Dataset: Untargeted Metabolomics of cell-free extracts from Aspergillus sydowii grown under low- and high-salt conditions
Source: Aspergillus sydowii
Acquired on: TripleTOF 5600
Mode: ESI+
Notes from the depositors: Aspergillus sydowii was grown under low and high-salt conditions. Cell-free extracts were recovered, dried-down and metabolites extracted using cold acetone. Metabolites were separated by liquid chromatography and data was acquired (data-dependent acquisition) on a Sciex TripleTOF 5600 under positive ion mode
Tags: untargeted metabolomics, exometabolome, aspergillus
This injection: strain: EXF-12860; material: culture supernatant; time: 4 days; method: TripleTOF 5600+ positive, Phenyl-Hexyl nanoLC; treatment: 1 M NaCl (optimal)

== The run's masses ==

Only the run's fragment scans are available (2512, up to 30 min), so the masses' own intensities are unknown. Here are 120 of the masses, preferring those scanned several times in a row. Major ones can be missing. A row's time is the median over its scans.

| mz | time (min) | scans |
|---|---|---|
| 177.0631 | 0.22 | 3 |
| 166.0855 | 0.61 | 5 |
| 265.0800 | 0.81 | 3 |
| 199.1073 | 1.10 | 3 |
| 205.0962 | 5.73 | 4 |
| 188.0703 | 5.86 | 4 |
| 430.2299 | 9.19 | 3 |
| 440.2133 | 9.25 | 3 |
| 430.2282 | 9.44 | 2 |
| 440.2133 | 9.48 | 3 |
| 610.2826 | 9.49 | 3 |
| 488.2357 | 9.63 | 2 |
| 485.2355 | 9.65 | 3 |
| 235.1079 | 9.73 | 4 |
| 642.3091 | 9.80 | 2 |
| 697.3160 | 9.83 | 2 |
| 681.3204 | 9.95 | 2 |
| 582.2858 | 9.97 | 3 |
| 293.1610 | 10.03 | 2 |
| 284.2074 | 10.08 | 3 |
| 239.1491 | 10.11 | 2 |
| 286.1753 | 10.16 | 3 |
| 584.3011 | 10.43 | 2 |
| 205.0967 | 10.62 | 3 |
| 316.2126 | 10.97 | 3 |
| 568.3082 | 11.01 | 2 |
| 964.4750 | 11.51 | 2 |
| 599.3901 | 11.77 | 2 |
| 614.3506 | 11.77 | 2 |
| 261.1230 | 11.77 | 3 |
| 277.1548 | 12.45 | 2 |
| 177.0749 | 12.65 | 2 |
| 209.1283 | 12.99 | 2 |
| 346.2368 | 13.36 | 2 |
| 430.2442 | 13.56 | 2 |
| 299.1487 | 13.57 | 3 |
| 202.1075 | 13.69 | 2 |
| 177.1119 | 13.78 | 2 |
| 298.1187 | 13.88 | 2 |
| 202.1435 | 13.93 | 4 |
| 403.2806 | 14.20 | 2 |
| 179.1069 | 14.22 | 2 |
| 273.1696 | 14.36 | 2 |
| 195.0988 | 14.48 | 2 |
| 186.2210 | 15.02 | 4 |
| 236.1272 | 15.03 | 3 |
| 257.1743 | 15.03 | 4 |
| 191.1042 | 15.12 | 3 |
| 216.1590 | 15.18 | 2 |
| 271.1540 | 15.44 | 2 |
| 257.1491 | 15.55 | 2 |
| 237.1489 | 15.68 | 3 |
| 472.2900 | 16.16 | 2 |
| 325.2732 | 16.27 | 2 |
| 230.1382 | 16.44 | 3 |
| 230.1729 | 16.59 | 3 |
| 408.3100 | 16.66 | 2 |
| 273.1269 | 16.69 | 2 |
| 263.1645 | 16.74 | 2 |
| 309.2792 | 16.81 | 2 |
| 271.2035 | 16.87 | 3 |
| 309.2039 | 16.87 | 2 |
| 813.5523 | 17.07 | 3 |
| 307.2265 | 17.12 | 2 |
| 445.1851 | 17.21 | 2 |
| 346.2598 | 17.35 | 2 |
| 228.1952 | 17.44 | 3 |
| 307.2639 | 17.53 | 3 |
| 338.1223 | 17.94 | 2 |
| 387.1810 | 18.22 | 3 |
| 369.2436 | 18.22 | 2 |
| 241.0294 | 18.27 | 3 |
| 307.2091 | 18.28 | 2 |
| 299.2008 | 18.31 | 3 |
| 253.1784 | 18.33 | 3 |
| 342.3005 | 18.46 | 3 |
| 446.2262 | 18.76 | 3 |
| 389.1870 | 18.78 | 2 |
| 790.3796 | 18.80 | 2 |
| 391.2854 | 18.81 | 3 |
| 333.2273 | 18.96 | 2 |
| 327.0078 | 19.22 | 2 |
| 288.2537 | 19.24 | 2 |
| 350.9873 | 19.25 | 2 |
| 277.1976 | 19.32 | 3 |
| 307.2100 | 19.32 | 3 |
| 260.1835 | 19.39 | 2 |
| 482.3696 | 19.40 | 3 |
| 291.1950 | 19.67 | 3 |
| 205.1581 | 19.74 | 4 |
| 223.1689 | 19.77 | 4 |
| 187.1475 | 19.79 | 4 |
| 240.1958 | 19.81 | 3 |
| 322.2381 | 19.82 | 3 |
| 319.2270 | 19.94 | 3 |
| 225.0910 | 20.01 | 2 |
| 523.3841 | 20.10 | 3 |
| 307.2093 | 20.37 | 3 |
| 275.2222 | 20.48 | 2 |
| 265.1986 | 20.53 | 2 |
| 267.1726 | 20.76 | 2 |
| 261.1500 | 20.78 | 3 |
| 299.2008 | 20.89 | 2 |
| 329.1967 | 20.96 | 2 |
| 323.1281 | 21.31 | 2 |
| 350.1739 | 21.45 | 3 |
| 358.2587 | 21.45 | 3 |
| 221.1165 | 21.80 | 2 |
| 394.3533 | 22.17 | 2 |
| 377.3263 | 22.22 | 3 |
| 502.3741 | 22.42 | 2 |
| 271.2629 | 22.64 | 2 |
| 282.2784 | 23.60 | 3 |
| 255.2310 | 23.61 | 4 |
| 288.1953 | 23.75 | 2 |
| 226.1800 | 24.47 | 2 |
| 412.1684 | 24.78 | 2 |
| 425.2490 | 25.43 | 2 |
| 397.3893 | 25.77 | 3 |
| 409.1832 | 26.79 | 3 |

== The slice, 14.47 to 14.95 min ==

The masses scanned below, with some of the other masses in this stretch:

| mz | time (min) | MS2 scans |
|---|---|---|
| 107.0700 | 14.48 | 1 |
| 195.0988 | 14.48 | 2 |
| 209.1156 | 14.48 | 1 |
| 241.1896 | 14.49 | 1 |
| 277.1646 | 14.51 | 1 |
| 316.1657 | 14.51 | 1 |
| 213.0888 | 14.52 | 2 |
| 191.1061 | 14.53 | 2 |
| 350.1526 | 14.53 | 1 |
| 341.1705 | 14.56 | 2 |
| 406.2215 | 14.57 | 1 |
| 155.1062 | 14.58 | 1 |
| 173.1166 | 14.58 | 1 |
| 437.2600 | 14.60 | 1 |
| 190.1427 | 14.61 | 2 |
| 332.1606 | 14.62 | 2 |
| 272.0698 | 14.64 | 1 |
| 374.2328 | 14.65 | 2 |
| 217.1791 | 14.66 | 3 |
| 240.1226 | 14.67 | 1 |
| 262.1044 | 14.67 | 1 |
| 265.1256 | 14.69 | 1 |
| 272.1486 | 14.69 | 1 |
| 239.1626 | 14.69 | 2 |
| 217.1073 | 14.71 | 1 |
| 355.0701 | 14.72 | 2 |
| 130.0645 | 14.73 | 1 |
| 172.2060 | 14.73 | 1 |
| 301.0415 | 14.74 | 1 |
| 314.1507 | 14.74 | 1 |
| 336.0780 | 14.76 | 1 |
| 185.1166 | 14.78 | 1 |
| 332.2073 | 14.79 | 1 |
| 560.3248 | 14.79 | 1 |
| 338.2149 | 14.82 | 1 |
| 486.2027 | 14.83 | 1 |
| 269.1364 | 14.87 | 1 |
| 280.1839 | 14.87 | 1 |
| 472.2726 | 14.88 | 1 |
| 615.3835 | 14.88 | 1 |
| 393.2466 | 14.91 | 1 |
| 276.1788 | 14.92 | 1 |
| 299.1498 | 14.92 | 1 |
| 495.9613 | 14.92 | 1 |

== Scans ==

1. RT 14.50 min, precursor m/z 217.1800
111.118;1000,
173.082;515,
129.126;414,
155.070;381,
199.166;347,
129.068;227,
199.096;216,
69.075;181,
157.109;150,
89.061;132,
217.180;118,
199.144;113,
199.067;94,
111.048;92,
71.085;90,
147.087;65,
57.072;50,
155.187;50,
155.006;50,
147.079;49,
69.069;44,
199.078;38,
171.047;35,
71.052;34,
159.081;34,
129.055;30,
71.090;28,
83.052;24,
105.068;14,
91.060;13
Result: Tentative composition C12H25O3+. Another ion of the same compound would help confirm this.

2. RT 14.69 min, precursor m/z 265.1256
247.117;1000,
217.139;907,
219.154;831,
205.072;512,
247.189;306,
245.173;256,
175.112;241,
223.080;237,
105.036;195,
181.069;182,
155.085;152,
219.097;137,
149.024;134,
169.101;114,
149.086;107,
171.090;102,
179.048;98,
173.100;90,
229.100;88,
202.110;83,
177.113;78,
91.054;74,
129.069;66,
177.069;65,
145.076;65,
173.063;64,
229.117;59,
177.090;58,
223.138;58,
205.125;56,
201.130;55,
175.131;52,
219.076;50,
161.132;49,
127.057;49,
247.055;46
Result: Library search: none. Formula: undetermined. Neutral losses: H2O to 247.117, C3H6 to 223.080.

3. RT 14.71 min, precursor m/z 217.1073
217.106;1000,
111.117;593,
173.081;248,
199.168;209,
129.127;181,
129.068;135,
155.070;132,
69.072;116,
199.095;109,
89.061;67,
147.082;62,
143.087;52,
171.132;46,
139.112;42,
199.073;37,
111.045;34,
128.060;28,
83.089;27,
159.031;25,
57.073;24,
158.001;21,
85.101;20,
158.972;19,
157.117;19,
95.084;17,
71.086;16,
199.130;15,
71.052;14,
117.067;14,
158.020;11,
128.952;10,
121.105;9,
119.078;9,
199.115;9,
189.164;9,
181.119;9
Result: Tentative composition C10H17O5+. The call may need more than this one scan. Confidence 0.62.
Annotated peaks: m/z 89.061 C4H9O2+; m/z 111.045 C6H7O2+; m/z 111.117 C8H15+; m/z 129.127 C8H17O+ loss of C2O4; m/z 139.112 C9H15O+ loss of CH2O4; m/z 155.070 C8H11O3+ loss of C2H6O2; m/z 173.081 C8H13O4+ loss of C2H4O; m/z 199.095 C10H15O4+ loss of H2O; m/z 217.106 C10H17O5+ (precursor)
Structure candidates, most likely first: Lactone G (AA-DEG), O=C1CCCCC(=O)OCCOCCO1 as [M+H]+: 0.17; bis(2-hydroxyethyl) hexanedioate, O=C(CCCCC(=O)OCCO)OCCO as [M+H-H2O]+: 0.05; not listed: 0.78

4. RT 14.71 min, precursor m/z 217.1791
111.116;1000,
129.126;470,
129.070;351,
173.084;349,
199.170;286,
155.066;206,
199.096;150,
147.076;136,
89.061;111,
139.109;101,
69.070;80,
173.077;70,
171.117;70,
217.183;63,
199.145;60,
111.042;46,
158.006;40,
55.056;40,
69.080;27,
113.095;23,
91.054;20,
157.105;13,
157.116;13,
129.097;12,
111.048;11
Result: Likely formula C12H24O3 ([M+H]+, ion C12H25O3+). Confidence 0.92.
Annotated peaks: m/z 69.070 C5H9+; m/z 111.116 C8H15+; m/z 129.126 C8H17O+ loss of C4H8O2; m/z 199.170 C12H23O2+ loss of H2O; m/z 217.183 C12H25O3+ (precursor)
Structure candidates for C12H24O3 [M+H]+, most likely first: CC(C)C(=O)OCC(C)(C)C(O)C(C)C: 0.20; 3-hydroxy-2,4,4-trimethylpentyl 2-methylpropanoate, CC(C)C(=O)OCC(C)C(O)C(C)(C)C: 0.03; Propanoic acid, 2-methyl-, 2-ethyl-3-hydroxyhexyl ester, CCCC(O)C(CC)COC(=O)C(C)C: 0.03; not listed: 0.74

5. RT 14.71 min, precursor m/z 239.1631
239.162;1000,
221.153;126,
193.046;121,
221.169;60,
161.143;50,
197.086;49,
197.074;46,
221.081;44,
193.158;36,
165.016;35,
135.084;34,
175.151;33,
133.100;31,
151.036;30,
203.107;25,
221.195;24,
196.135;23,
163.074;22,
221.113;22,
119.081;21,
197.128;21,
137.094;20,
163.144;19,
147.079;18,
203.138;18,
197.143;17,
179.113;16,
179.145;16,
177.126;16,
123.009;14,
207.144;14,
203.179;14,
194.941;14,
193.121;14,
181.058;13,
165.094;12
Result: Composition C12H24NaO3+; not identified further. Another ion of the same compound would help confirm this.

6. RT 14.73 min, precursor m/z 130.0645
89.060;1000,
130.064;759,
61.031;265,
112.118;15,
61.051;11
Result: Tentative composition C9H8N+. Much of the strong signal is not assigned to this ion.

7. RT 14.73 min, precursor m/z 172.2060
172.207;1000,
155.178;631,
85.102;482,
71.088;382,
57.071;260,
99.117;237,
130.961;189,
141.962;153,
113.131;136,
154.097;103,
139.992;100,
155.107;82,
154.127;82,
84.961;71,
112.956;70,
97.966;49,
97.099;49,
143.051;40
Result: Composition C11H26N+; not identified further.

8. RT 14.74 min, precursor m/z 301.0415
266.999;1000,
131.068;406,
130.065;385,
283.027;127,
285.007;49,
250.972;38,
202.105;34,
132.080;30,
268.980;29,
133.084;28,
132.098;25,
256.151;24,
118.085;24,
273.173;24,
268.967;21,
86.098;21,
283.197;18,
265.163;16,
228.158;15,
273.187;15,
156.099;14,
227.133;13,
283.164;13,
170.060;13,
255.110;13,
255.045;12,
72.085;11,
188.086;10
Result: Likely siloxane background ion. Confidence 0.95.

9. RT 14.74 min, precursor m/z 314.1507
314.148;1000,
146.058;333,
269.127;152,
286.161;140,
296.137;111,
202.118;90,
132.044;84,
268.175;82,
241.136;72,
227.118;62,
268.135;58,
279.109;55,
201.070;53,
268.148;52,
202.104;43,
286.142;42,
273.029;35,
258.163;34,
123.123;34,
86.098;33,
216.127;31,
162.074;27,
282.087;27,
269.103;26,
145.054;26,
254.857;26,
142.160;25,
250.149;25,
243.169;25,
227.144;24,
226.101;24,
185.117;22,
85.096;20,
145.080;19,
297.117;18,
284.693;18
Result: Tentative composition C17H20N3O3+. This scan alone may not settle the call.

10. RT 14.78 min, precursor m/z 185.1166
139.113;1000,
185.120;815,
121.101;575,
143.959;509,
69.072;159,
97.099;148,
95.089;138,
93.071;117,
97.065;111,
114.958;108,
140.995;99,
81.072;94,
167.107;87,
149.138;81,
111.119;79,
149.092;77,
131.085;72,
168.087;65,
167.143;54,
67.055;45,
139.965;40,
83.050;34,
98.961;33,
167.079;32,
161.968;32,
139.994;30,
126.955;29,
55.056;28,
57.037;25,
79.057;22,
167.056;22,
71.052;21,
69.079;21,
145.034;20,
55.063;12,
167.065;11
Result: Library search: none. Formula: undetermined. Neutral losses: CH2O2 + H2O to 121.101. Low-mass fragments fit 93.071 C7H9+.

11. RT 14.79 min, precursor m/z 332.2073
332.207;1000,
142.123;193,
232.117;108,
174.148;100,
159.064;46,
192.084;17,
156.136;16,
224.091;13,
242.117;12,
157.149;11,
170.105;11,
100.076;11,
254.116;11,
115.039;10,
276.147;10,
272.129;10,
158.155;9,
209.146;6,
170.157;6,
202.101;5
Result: Tentative composition C16H30NO6+. Confidence 0.83.
Annotated peaks: m/z 100.076 C5H10NO+; m/z 115.039 C5H7O3+; m/z 142.123 C8H16NO+; m/z 158.155 C9H20NO+; m/z 174.148 C9H20NO2+; m/z 232.117 C10H18NO5+; m/z 276.147 C12H22NO6+ loss of C4H8; m/z 332.207 C16H30NO6+ (precursor)

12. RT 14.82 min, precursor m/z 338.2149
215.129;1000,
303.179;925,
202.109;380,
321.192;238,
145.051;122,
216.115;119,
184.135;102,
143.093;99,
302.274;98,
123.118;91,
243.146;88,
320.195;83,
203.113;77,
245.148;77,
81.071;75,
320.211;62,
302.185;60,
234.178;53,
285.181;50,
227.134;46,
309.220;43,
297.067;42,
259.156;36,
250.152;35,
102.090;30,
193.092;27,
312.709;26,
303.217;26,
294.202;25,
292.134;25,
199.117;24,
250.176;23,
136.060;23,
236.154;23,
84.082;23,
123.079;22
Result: Likely formula C15H28O7 ([M+NH4]+, ion C15H32NO7+).

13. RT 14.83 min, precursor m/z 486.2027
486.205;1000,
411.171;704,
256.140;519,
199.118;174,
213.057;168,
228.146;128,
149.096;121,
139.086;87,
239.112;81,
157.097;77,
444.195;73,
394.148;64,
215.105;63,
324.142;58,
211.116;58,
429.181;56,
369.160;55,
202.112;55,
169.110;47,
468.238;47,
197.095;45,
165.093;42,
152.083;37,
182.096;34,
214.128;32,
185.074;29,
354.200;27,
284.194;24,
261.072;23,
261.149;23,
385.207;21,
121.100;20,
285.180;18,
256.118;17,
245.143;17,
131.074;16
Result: Likely formula C20H31N5O7S ([M+H]+, ion C20H32N5O7S+). Confidence 0.85.
Annotated peaks: m/z 139.086 C7H11N2O+; m/z 149.096 C10H13O+; m/z 152.083 C7H10N3O+; m/z 157.097 C7H13N2O2+; m/z 185.074 C8H13N2OS+; m/z 199.118 C8H15N4O2+; m/z 202.112 C7H16N5S+; m/z 213.057 C10H13O3S+; m/z 214.128 C11H20NOS+; m/z 228.146 C9H18N5O2+; m/z 324.142 C16H22NO6+; m/z 411.171 C18H27N4O5S+ loss of C2H5NO2; m/z 429.181 C18H29N4O6S+ loss of C2H3NO; m/z 444.195 C18H30N5O6S+ loss of C2H2O; m/z 486.205 C20H32N5O7S+ (precursor)
Structure candidates for C20H31N5O7S [M+H]+, most likely first: COc1cc(C)c(S(=O)(=O)NC(N)=NCCCC(NC(C)=O)C(=O)NCC(=O)O)c(C)c1C (in silico): 0.15; not listed: 0.85

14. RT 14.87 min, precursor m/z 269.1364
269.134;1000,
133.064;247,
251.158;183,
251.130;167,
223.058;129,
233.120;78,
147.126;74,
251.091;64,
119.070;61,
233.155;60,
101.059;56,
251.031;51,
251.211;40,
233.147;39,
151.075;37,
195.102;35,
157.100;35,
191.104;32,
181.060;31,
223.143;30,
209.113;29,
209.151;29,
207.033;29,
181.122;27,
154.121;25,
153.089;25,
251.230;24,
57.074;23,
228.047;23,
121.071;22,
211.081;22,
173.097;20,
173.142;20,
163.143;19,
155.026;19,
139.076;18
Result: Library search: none. Formula: undetermined. Low-mass fragments fit 163.143 C7H19N2O2+, 119.070 C5H11O3+.

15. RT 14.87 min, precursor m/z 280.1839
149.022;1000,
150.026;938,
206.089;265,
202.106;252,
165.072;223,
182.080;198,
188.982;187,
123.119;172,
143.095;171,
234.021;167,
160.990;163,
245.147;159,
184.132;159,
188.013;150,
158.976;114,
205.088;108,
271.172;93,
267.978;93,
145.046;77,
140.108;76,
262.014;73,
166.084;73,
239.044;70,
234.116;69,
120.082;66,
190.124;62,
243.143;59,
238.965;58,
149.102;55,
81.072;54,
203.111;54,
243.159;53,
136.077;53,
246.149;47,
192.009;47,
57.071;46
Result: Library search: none. Formula: undetermined. Neutral losses: H2O + NH3 to 245.147. Low-mass fragments fit 120.082 C8H10N+, 81.072 C6H9+.

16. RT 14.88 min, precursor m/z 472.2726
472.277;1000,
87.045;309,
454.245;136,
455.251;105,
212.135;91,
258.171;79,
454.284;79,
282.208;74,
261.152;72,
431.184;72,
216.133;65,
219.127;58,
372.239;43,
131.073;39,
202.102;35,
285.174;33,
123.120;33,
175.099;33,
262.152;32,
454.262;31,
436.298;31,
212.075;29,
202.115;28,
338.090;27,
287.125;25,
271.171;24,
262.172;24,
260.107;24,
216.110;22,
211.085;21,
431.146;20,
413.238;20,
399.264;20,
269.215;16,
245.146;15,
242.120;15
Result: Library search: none. Formula: undetermined. Neutral losses: H2O to 454.262. Low-mass fragments fit 87.045 C4H7O2+.

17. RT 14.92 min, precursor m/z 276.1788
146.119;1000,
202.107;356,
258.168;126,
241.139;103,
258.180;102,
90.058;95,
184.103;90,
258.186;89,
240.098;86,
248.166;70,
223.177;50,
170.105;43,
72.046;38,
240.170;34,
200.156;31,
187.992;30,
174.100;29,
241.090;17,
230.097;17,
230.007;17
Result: Likely formula C13H25NO5 ([M+H]+, ion C13H26NO5+). This scan alone may not settle the call. Confidence 0.88.
Annotated peaks: m/z 146.119 C7H16NO2+; m/z 202.107 C9H16NO4+ loss of C4H10O; m/z 258.168 C13H24NO4+ loss of H2O
Structure candidates for C13H25NO5 [M+H]+, most likely first: CCCCOC(=O)CCNC(=O)C(O)C(C)(C)CO: 0.19; CC(C)COC(=O)CCNC(=O)C(O)C(C)(C)CO: 0.18; not listed: 0.63

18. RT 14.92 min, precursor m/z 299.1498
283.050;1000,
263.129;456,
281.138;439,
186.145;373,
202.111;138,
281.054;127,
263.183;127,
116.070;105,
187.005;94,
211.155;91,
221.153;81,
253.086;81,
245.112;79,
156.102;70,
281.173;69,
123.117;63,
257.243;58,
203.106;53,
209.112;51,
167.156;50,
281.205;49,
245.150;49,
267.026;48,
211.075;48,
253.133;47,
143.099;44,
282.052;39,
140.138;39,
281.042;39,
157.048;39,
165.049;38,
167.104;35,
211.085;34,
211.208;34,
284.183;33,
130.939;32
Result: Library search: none. Formula: undetermined. Neutral losses: 2 H2O to 263.129. Low-mass fragments fit 116.070 C5H10NO2+.

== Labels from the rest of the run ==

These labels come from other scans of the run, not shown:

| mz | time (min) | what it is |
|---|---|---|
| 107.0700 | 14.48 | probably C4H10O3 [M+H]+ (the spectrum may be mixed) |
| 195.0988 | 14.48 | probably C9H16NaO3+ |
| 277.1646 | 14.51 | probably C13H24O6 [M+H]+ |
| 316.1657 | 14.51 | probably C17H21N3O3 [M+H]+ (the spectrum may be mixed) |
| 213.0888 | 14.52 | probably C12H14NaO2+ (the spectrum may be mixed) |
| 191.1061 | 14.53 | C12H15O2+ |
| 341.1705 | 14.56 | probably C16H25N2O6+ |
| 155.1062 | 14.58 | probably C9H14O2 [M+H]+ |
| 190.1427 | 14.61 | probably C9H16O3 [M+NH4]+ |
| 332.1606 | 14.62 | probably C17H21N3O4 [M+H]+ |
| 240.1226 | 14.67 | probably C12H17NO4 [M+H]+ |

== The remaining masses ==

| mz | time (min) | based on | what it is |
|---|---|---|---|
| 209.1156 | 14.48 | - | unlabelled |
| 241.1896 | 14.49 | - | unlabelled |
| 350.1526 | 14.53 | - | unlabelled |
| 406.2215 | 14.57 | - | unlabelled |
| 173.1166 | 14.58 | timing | probably [M+H]+ of the molecule that gives 190.1427 (C9H16O3) |
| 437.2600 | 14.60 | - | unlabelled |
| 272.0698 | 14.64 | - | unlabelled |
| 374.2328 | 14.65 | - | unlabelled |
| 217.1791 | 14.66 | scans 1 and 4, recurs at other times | probably C12H24O3 [M+H]+ (perhaps background, or a peak's tail) |
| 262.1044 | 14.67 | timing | probably [M+Na]+ of the molecule that gives 240.1226 (C12H17NO4) |
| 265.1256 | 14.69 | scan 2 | unlabelled |
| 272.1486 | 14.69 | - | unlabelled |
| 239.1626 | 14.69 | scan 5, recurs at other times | probably C12H24NaO3+ (perhaps background, or a peak's tail) |
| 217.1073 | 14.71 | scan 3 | tentatively C10H17O5+ |
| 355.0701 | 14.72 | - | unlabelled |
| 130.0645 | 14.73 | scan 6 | tentatively C9H8N+ (the spectrum may be mixed) |
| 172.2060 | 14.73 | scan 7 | probably C11H26N+ |
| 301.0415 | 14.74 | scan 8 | probably a siloxane background ion |
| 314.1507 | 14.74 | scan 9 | tentatively C17H20N3O3+ |
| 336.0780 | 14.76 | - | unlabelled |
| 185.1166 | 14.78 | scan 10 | unlabelled |
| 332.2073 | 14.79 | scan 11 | tentatively C16H30NO6+ |
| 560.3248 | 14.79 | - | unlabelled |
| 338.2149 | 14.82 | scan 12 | probably C15H28O7 [M+NH4]+ |
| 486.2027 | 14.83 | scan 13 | probably C20H31N5O7S [M+H]+ |
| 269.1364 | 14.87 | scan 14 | unlabelled |
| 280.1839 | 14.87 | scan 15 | unlabelled |
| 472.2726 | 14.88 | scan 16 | unlabelled |
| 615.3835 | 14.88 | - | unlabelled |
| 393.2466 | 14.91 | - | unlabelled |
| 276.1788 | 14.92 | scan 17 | probably C13H25NO5 [M+H]+ |
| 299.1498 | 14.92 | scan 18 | unlabelled |
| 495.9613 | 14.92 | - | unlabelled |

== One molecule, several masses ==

- At 14.61 min, 2 masses probably come from one molecule, C9H16O3: 190.1427 [M+NH4]+ and 173.1166 [M+H]+.
- At 14.67 min, 2 masses probably come from one molecule, C12H17NO4: 240.1226 [M+H]+ and 262.1044 [M+Na]+.